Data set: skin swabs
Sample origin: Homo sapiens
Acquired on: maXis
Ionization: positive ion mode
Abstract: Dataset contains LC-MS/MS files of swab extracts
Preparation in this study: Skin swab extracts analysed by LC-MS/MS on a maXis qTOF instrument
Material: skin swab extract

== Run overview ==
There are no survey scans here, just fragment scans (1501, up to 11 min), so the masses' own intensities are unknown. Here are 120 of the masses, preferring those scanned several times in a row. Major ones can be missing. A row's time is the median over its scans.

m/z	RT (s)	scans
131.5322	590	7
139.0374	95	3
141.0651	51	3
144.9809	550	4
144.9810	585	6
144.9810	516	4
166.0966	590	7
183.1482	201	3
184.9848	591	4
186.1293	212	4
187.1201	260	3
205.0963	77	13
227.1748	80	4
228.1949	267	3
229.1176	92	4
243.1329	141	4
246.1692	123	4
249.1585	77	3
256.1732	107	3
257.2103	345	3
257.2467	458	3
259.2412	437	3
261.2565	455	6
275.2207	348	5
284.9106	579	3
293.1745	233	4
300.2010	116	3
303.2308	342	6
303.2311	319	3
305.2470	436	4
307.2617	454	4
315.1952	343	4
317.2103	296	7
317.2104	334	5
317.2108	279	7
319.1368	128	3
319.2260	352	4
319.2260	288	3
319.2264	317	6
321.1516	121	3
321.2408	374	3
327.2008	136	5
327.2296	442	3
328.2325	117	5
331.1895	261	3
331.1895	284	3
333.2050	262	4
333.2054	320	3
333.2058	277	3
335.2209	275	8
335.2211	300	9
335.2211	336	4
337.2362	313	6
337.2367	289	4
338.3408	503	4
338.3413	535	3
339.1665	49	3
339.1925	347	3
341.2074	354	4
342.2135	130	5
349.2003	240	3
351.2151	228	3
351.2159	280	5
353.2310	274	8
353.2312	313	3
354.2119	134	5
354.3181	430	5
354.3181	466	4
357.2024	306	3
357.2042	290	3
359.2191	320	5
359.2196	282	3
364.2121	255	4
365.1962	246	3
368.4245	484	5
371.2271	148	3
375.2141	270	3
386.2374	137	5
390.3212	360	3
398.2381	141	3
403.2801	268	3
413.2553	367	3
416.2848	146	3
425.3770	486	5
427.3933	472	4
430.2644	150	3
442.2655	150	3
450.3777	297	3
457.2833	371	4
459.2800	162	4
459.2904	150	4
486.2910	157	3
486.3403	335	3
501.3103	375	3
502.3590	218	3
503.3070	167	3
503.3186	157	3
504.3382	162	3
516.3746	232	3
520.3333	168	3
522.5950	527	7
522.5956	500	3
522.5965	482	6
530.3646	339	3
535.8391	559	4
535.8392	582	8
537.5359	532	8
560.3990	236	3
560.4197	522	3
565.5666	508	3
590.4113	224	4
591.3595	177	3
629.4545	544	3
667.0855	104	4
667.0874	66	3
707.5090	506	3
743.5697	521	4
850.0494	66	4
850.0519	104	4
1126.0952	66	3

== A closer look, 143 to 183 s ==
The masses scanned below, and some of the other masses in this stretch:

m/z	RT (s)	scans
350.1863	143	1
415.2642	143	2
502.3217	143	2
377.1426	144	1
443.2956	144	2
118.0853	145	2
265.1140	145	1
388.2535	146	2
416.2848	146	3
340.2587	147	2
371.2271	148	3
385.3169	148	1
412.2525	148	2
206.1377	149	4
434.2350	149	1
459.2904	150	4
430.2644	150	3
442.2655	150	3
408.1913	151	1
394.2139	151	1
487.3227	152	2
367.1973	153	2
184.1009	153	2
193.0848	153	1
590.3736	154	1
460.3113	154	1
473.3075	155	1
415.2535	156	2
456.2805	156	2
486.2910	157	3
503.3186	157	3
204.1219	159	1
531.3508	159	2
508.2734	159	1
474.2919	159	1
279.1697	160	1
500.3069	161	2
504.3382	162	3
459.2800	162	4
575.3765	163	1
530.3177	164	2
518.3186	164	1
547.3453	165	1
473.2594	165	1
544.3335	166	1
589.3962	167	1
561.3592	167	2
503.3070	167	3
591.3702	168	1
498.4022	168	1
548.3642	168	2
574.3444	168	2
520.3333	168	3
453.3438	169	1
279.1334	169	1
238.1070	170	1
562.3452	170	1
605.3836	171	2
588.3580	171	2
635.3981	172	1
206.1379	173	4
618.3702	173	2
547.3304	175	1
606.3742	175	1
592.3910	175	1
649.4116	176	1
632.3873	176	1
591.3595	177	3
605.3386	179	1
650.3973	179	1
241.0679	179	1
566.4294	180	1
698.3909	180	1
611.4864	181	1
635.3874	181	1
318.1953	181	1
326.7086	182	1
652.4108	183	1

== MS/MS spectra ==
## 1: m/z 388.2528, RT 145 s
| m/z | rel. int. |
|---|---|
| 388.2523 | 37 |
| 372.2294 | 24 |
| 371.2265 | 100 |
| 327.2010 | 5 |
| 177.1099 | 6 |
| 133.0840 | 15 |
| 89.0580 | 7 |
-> Likely Octaethylene glycol, OCCOCCOCCOCCOCCOCCOCCOCCO (C16H34O9, [M+NH4]+). Likely class: Organooxygen compounds.
Candidates for C16H34O9 [M+NH4]+, with the chance of each: Octaethylene glycol, OCCOCCOCCOCCOCCOCCOCCOCCO (87%); other (13%)
Annotated peaks: 89.0580: C4H9O2+; 133.0840: C6H13O3+; 177.1099: C8H17O4+; 327.2010: C14H31O8+; 371.2265: C16H35O9+; 388.2523: precursor

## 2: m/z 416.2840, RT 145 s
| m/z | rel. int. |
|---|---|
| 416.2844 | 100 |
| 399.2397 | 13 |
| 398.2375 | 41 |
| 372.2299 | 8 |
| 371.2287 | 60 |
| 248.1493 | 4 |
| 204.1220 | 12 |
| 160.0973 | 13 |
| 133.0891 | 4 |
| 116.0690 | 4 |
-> Precursor loses C2H7N to 371.2287. Small ions: 116.0690 C5H10NO2+. No confident formula. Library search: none.

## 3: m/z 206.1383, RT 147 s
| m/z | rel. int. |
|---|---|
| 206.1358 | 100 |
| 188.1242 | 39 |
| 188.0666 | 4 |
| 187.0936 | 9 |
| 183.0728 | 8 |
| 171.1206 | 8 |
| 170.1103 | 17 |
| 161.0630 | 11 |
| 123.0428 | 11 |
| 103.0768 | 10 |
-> The ion is C9H20NO4+. This scan alone may not settle the call.

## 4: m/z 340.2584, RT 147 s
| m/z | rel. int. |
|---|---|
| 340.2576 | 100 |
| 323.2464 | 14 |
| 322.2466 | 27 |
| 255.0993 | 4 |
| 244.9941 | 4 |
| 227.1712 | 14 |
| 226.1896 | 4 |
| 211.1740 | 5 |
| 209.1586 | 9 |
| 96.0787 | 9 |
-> Ion formula probably C18H34N3O3+. This scan alone may not settle the call.

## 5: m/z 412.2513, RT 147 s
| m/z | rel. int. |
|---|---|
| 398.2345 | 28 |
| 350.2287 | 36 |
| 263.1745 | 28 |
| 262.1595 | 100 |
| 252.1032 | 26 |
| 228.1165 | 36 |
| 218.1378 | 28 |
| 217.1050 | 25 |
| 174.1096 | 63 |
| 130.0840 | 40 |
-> The ion is C18H38NO9+. This ion alone may not settle the call.

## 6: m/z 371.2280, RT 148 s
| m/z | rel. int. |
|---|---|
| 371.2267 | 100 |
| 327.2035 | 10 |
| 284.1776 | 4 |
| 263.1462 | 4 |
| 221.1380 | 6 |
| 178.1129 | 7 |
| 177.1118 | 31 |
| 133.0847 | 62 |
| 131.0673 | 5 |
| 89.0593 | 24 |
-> Elutes with scan 1, and the two masses fit one molecule, C16H34O9, as [M+NH4]+ there and [M+H]+ here. So this ion is probably C16H35O9+.
Annotated peaks: 89.0593: C4H9O2+; 133.0847: C6H13O3+; 177.1118: C8H17O4+; 221.1380: C10H21O5+; 327.2035: C14H31O8+; 371.2267: precursor

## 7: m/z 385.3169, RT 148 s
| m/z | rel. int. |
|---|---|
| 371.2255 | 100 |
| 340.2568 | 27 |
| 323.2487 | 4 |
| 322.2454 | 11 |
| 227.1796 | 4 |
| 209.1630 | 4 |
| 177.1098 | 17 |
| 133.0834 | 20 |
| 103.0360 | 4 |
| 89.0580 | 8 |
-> Precursor loses C2H7N to 340.2568. Small ions: 89.0580 C4H9O2+. No confident formula. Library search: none.

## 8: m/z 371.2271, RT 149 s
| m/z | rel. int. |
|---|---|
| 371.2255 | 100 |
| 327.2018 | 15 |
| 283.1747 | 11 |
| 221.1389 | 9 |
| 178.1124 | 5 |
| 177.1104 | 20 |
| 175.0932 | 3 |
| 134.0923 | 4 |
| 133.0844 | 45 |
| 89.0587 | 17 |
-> Appears at about the same time as scan 1, and the two masses fit one molecule, C16H34O9, as [M+NH4]+ there and [M+H]+ here. That would make the ion C16H35O9+.
Annotated peaks: 89.0587: C4H9O2+; 133.0844: C6H13O3+; 177.1104: C8H17O4+; 221.1389: C10H21O5+; 283.1747: C12H27O7+; 327.2018: C14H31O8+; 371.2255: precursor

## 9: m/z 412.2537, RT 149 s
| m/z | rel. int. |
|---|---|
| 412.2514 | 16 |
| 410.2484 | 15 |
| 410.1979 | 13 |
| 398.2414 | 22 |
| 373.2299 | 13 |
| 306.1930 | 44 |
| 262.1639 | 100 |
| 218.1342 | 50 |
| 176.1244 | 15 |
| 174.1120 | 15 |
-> The ion is C18H38NO9+. This ion alone may not settle the call.
Annotated peaks: 174.1120: C8H16NO3+; 262.1639: C12H24NO5+; 306.1930: C14H28NO6+; 398.2414: C17H36NO9+; 412.2514: precursor

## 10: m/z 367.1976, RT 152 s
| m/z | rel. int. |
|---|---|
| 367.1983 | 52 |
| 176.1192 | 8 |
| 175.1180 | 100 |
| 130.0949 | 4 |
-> No confident formula. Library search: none.

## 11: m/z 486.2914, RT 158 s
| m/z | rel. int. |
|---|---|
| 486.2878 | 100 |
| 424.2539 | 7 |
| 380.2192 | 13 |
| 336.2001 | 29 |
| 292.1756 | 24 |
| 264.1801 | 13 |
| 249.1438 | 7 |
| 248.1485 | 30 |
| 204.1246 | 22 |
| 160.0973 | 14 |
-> No confident formula. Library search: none.

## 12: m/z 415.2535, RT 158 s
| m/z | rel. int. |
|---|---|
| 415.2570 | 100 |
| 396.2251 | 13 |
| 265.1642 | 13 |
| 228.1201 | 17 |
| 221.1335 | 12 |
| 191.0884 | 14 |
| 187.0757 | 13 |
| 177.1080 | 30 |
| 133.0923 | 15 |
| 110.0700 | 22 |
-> The ion is C18H39O10+. This scan alone may not settle the call.

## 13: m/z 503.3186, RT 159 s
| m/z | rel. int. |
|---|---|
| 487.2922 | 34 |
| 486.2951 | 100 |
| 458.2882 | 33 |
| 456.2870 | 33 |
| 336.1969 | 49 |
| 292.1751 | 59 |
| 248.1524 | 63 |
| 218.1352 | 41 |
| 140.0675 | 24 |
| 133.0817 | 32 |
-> Precursor loses NH3 to 486.2951. No confident formula. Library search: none.

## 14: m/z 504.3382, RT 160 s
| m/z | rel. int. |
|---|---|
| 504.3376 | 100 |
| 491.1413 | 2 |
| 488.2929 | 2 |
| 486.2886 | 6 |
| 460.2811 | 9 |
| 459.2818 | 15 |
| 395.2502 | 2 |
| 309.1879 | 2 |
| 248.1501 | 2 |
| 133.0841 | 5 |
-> Ion formula probably C22H50NO11+. The call may need more than this one scan.

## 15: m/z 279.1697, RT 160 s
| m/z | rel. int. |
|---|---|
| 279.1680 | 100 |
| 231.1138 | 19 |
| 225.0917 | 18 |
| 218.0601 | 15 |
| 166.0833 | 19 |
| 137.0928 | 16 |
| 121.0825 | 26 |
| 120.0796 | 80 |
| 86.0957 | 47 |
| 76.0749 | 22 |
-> Ion C15H23N2O3+, likely [M+H]+ of C15H22N2O3; structure open. Likely class: Carboxylic acids and derivatives.
Annotated peaks: 76.0749: C3H10NO+; 86.0957: C5H12N+; 120.0796: C8H10N+; 137.0928: C4H13N2O3+; 231.1138: C13H15N2O2+; 279.1680: precursor

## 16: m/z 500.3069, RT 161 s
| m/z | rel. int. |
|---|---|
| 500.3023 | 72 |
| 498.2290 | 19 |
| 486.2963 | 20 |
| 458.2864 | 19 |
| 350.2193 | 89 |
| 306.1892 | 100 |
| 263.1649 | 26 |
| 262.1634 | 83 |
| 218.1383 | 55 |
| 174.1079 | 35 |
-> Ion formula probably C22H46NO11+. This ion alone may not settle the call.
Annotated peaks: 218.1383: C10H20NO4+; 262.1634: C12H24NO5+; 306.1892: C14H28NO6+; 350.2193: C16H32NO7+; 500.3023: precursor

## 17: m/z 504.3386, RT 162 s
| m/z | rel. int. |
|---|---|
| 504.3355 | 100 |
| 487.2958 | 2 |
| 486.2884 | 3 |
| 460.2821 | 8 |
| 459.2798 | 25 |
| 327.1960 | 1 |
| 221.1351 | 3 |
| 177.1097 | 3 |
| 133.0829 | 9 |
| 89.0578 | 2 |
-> Ion formula probably C22H50NO11+. The call may need more than this one scan.

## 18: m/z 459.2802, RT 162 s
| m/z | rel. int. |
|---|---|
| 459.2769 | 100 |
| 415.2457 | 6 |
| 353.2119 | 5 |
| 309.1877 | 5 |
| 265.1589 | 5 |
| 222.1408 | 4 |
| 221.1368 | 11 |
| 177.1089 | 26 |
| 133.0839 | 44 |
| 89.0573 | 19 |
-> Best structure, with high confidence: decaethylene glycol, OCCOCCOCCOCCOCCOCCOCCOCCOCCOCCO (C20H42O11, [M+H]+).

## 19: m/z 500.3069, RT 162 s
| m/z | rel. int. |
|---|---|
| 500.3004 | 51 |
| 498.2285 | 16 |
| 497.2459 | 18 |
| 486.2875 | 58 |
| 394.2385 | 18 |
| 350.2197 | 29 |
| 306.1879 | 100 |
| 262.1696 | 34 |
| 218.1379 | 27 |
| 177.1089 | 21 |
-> The ion is C22H46NO11+. This ion alone may not settle the call.
Annotated peaks: 218.1379: C10H20NO4+; 306.1879: C14H28NO6+; 350.2197: C16H32NO7+; 394.2385: C18H36NO8+; 486.2875: C21H44NO11+; 500.3004: precursor

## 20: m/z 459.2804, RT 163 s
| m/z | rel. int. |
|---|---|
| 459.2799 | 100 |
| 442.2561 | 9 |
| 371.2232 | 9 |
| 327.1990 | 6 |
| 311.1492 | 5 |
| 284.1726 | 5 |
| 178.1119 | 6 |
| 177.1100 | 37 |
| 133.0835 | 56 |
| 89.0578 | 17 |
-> The ion is C20H43O11+.

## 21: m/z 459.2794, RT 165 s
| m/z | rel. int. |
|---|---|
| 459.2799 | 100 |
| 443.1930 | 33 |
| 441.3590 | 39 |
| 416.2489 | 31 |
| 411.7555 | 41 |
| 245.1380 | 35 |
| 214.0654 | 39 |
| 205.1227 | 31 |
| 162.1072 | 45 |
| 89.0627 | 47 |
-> The ion is C20H43O11+. This scan alone may not settle the call. Much of the strong signal is not assigned to this ion.

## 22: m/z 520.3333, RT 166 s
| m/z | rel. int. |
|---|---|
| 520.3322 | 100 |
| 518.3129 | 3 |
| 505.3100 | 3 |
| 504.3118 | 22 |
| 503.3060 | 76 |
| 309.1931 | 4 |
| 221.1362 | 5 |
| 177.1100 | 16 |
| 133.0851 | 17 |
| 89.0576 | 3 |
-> Likely undecaethylene glycol, OCCOCCOCCOCCOCCOCCOCCOCCOCCOCCOCCO (C22H46O12, [M+NH4]+). Likely class: Organooxygen compounds.
Candidates for C22H46O12 [M+NH4]+, with the chance of each: undecaethylene glycol, OCCOCCOCCOCCOCCOCCOCCOCCOCCOCCOCCO (85%); other (15%)
Annotated peaks: 133.0851: C6H13O3+; 177.1100: C8H17O4+; 221.1362: C10H21O5+; 503.3060: C22H47O12+; 520.3322: precursor

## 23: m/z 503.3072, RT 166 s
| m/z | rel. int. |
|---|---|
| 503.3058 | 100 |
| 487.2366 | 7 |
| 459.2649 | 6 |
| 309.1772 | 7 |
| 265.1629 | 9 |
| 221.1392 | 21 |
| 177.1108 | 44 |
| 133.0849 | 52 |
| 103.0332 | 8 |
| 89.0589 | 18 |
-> Elutes with scan 22, and the two masses fit one molecule, C22H46O12, as [M+NH4]+ there and [M+H]+ here. Likely undecaethylene glycol, OCCOCCOCCOCCOCCOCCOCCOCCOCCOCCOCCO (C22H46O12, [M+H]+). Likely class: Organooxygen compounds.
Candidates for C22H46O12 [M+H]+, with the chance of each: undecaethylene glycol, OCCOCCOCCOCCOCCOCCOCCOCCOCCOCCOCCO (83%); other (17%)
Annotated peaks: 89.0589: C4H9O2+; 133.0849: C6H13O3+; 177.1108: C8H17O4+; 221.1392: C10H21O5+; 265.1629: C12H25O6+

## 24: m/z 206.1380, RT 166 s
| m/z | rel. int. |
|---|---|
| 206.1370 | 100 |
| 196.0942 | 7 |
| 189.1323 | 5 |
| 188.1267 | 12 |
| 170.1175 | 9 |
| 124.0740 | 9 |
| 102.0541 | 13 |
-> [M+H]+ of C9H19NO4; a weak lead is Dexpanthenol, CC(C)(CO)C(O)C(=O)NCCCO or something close to it.
Candidates for C9H19NO4 [M+H]+, with the chance of each: Dexpanthenol, CC(C)(CO)C(O)C(=O)NCCCO (43%); CCCC(O)C1NC(CO)C(O)C1O (6%); other (51%)
Annotated peaks: 102.0541: C4H8NO2+; 124.0740: C7H10NO+; 170.1175: C9H16NO2+; 188.1267: C9H18NO3+; 206.1370: precursor

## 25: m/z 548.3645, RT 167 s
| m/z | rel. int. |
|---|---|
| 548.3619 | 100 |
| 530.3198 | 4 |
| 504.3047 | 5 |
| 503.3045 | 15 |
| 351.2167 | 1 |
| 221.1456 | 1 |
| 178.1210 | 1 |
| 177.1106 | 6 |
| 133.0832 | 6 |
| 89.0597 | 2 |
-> Ion formula probably C24H54NO12+. Likely class: Organooxygen compounds. This scan alone may not settle the call.
Annotated peaks: 89.0597: C4H9O2+; 177.1106: C8H17O4+; 178.1210: C11H16NO+; 503.3045: C22H47O12+; 504.3047: C21H46NO12+; 548.3619: precursor

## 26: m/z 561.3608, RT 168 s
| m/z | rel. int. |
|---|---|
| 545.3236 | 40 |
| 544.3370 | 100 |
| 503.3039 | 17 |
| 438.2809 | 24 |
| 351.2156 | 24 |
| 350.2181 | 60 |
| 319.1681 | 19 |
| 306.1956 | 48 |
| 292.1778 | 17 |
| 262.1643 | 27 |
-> Ion formula probably C24H53N2O12+. This scan alone may not settle the call.
Annotated peaks: 262.1643: C12H24NO5+; 503.3039: C22H47O12+; 544.3370: C24H50NO12+; 545.3236: C23H49N2O12+

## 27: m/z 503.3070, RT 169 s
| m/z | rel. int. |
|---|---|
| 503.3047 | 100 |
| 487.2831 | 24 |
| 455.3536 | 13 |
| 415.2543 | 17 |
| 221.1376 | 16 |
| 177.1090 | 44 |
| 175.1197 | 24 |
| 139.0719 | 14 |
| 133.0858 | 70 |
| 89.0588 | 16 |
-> Elutes with scan 22, and together they fit one molecule, C22H46O12, as [M+NH4]+ there and [M+H]+ here. The ion is then C22H47O12+.

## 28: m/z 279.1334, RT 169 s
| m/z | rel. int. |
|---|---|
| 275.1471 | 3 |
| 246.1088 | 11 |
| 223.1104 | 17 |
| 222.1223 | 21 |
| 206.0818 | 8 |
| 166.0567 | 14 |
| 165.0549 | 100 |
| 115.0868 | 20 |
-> The ion is C14H19N2O4+. This ion alone may not settle the call.
Annotated peaks: 115.0868: C5H11N2O+; 165.0549: C9H9O3+; 206.0818: C11H12NO3+

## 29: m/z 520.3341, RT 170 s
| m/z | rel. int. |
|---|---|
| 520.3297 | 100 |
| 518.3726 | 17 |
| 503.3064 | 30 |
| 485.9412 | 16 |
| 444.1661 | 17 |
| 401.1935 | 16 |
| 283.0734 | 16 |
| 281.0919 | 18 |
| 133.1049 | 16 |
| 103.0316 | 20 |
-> The ion is C22H50NO12+. This scan alone may not settle the call.

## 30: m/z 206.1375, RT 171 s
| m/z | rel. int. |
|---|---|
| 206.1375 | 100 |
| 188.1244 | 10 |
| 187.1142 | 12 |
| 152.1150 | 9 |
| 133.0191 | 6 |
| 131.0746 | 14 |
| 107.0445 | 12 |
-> The ion is C9H20NO4+. This scan alone may not settle the call.

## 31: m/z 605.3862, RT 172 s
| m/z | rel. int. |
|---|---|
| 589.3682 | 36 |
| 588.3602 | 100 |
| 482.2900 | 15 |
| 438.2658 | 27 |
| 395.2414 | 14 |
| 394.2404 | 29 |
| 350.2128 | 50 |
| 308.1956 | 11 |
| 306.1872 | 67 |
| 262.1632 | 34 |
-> The ion is C26H57N2O13+. This ion alone may not settle the call.
Annotated peaks: 262.1632: C12H24NO5+; 588.3602: C26H54NO13+

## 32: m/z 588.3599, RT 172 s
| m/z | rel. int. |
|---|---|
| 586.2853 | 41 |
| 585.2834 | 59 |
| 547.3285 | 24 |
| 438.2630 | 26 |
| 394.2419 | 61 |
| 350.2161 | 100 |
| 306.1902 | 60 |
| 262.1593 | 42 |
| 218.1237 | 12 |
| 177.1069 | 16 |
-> Ion formula probably C26H54NO13+. This ion alone may not settle the call.
Annotated peaks: 262.1593: C19H20N+; 306.1902: C14H28NO6+; 350.2161: C16H32NO7+; 394.2419: C18H36NO8+; 547.3285: C24H51O13+

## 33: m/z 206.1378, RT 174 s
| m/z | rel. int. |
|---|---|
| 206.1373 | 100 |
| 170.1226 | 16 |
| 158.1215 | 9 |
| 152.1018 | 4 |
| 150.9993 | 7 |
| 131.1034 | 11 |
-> Ion formula probably C9H20NO4+. This scan alone may not settle the call.

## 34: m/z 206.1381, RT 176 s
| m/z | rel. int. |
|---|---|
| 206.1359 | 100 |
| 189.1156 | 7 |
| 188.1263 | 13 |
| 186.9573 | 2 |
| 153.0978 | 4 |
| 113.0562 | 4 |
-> Ion C9H20NO4+, likely [M+H]+ of C9H19NO4; structure open.

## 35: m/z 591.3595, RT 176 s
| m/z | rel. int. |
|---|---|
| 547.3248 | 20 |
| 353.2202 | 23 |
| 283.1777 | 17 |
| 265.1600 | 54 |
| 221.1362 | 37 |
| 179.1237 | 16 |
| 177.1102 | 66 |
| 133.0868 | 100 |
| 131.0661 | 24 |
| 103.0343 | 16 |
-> Likely HO-PEG13-OH, OCCOCCOCCOCCOCCOCCOCCOCCOCCOCCOCCOCCOCCO (C26H54O14, [M+H]+). Likely class: Organooxygen compounds.
Candidates for C26H54O14 [M+H]+, with the chance of each: HO-PEG13-OH, OCCOCCOCCOCCOCCOCCOCCOCCOCCOCCOCCOCCOCCO (83%); other (17%)
Annotated peaks: 133.0868: C6H13O3+; 177.1102: C8H17O4+; 221.1362: C10H21O5+; 265.1600: C19H21O+; 283.1777: C12H27O7+; 353.2202: C16H33O8+

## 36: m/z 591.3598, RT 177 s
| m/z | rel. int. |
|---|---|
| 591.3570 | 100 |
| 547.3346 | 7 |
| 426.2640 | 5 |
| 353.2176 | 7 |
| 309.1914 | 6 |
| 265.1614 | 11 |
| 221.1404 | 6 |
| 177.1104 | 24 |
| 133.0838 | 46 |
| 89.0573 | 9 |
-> Likely HO-PEG13-OH, OCCOCCOCCOCCOCCOCCOCCOCCOCCOCCOCCOCCOCCO (C26H54O14, [M+H]+). Likely class: Organooxygen compounds.
Candidates for C26H54O14 [M+H]+, with the chance of each: HO-PEG13-OH, OCCOCCOCCOCCOCCOCCOCCOCCOCCOCCOCCOCCOCCO (87%); other (13%)
Annotated peaks: 133.0838: C6H13O3+; 177.1104: C8H17O4+; 221.1404: C10H21O5+; 309.1914: C14H29O7+; 353.2176: C16H33O8+; 547.3346: C24H51O13+; 591.3570: precursor

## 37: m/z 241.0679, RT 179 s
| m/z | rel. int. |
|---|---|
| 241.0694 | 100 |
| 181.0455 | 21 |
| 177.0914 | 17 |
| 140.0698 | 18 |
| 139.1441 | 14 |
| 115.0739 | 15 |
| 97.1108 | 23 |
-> Ion formula probably C9H14NaO6+.

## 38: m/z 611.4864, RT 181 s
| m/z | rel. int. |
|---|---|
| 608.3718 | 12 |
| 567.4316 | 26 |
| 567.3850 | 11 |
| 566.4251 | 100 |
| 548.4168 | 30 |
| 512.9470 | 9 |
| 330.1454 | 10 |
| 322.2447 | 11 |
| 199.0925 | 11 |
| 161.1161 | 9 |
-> Precursor loses C2H7N to 566.4251. No confident formula. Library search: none.

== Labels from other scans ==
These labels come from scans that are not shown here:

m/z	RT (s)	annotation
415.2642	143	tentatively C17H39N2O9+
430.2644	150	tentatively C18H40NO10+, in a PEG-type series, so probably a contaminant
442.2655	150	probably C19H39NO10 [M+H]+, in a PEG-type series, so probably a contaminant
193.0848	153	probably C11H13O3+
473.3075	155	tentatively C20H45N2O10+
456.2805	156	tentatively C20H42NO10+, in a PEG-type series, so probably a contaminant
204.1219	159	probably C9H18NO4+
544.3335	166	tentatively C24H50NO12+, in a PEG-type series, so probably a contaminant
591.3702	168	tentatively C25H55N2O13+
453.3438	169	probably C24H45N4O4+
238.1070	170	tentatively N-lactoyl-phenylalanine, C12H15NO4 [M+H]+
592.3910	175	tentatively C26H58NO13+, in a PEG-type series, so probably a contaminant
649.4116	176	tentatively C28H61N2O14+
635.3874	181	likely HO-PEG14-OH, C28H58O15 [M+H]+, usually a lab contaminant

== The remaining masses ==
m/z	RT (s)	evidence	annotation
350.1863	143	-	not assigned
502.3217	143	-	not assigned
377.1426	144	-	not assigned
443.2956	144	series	probably an ethoxylated polymer, in a series with steps of C2H4O
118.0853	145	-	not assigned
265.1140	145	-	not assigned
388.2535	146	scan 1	likely Octaethylene glycol, C16H34O9 [M+NH4]+, usually a lab contaminant
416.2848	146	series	probably an ethoxylated polymer, in a series with steps of C2H4O
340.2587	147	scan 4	tentatively C18H34N3O3+
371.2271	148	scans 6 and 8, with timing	probably [M+H]+ of the molecule that gives 388.2535 (likely Octaethylene glycol), usually a lab contaminant
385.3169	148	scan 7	not assigned
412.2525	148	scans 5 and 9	probably C18H38NO9+, in a PEG-type series, so probably a contaminant
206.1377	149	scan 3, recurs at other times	probably C9H20NO4+ (perhaps background, or a peak's tail)
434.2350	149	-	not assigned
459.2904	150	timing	probably [M+NH4]+ of the molecule that gives 442.2655 (C19H39NO10), in a PEG-type series, so probably a contaminant
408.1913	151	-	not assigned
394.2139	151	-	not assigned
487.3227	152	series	probably an ethoxylated polymer, in a series with steps of C2H4O
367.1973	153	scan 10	not assigned
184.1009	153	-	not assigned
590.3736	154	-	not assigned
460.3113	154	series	probably an ethoxylated polymer, in a series with steps of C2H4O
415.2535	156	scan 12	probably C18H39O10+, in a PEG-type series, so probably a contaminant
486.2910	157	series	probably an ethoxylated polymer, in a series with steps of C2H4O
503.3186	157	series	probably an ethoxylated polymer, in a series with steps of C2H4O
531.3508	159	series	probably an ethoxylated polymer, in a series with steps of C2H4O
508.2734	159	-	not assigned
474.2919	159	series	probably an ethoxylated polymer, in a series with steps of C2H4O
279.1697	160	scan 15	probably C15H22N2O3 [M+H]+
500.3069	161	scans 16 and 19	tentatively C22H46NO11+, in a PEG-type series, so probably a contaminant
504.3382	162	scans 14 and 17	tentatively C22H50NO11+, in a PEG-type series, so probably a contaminant
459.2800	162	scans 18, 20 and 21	likely decaethylene glycol, C20H42O11 [M+H]+, usually a lab contaminant
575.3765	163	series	probably an ethoxylated polymer, in a series with steps of C2H4O
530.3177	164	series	probably an ethoxylated polymer, in a series with steps of C2H4O
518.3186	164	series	probably an ethoxylated polymer, in a series with steps of C2H4O
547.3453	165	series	probably an ethoxylated polymer, in a series with steps of C2H4O
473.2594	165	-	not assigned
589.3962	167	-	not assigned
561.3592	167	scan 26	tentatively C24H53N2O12+
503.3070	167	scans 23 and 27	likely undecaethylene glycol, C22H46O12 [M+H]+, usually a lab contaminant
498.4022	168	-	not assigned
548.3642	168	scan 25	tentatively C24H54NO12+, in a PEG-type series, so probably a contaminant
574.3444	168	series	probably an ethoxylated polymer, in a series with steps of C2H4O
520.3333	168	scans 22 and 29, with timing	probably [M+NH4]+ of the molecule that gives 503.3070 (likely undecaethylene glycol), usually a lab contaminant
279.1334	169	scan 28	probably C14H19N2O4+
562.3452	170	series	probably an ethoxylated polymer, in a series with steps of C2H4O
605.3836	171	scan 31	probably C26H57N2O13+
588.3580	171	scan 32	tentatively C26H54NO13+, in a PEG-type series, so probably a contaminant
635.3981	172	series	probably an ethoxylated polymer, in a series with steps of C2H4O
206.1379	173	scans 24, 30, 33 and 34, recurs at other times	tentatively Dexpanthenol or an isomer, C9H19NO4 [M+H]+ (perhaps background, or a peak's tail)
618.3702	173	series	probably an ethoxylated polymer, in a series with steps of C2H4O
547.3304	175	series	probably an ethoxylated polymer, in a series with steps of C2H4O
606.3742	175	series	probably an ethoxylated polymer, in a series with steps of C2H4O
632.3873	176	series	probably an ethoxylated polymer, in a series with steps of C2H4O
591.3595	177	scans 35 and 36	likely HO-PEG13-OH, C26H54O14 [M+H]+, usually a lab contaminant
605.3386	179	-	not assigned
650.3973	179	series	probably an ethoxylated polymer, in a series with steps of C2H4O
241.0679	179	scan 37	tentatively C9H14NaO6+
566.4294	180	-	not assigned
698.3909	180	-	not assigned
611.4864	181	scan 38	not assigned
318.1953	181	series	probably an ethoxylated polymer, in a series with steps of C2H4O
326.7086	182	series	probably an ethoxylated polymer, in a series with steps of C2H4O
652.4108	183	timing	probably [M+NH4]+ of the molecule that gives 635.3874 (likely HO-PEG14-OH), usually a lab contaminant

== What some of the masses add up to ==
- At 146 s, 2 masses probably come from one molecule, likely Octaethylene glycol (C16H34O9), usually a lab contaminant: 388.2535 [M+NH4]+ and 371.2271 [M+H]+.
- At 150 s, 2 masses probably come from one molecule, C19H39NO10, in a PEG-type series, so probably a contaminant: 442.2655 [M+H]+ and 459.2904 [M+NH4]+.
- At 167 s, 2 masses probably come from one molecule, likely undecaethylene glycol (C22H46O12), usually a lab contaminant: 503.3070 [M+H]+ and 520.3333 [M+NH4]+.
- At 181 s, 2 masses probably come from one molecule, likely HO-PEG14-OH (C28H58O15), usually a lab contaminant: 635.3874 [M+H]+ and 652.4108 [M+NH4]+.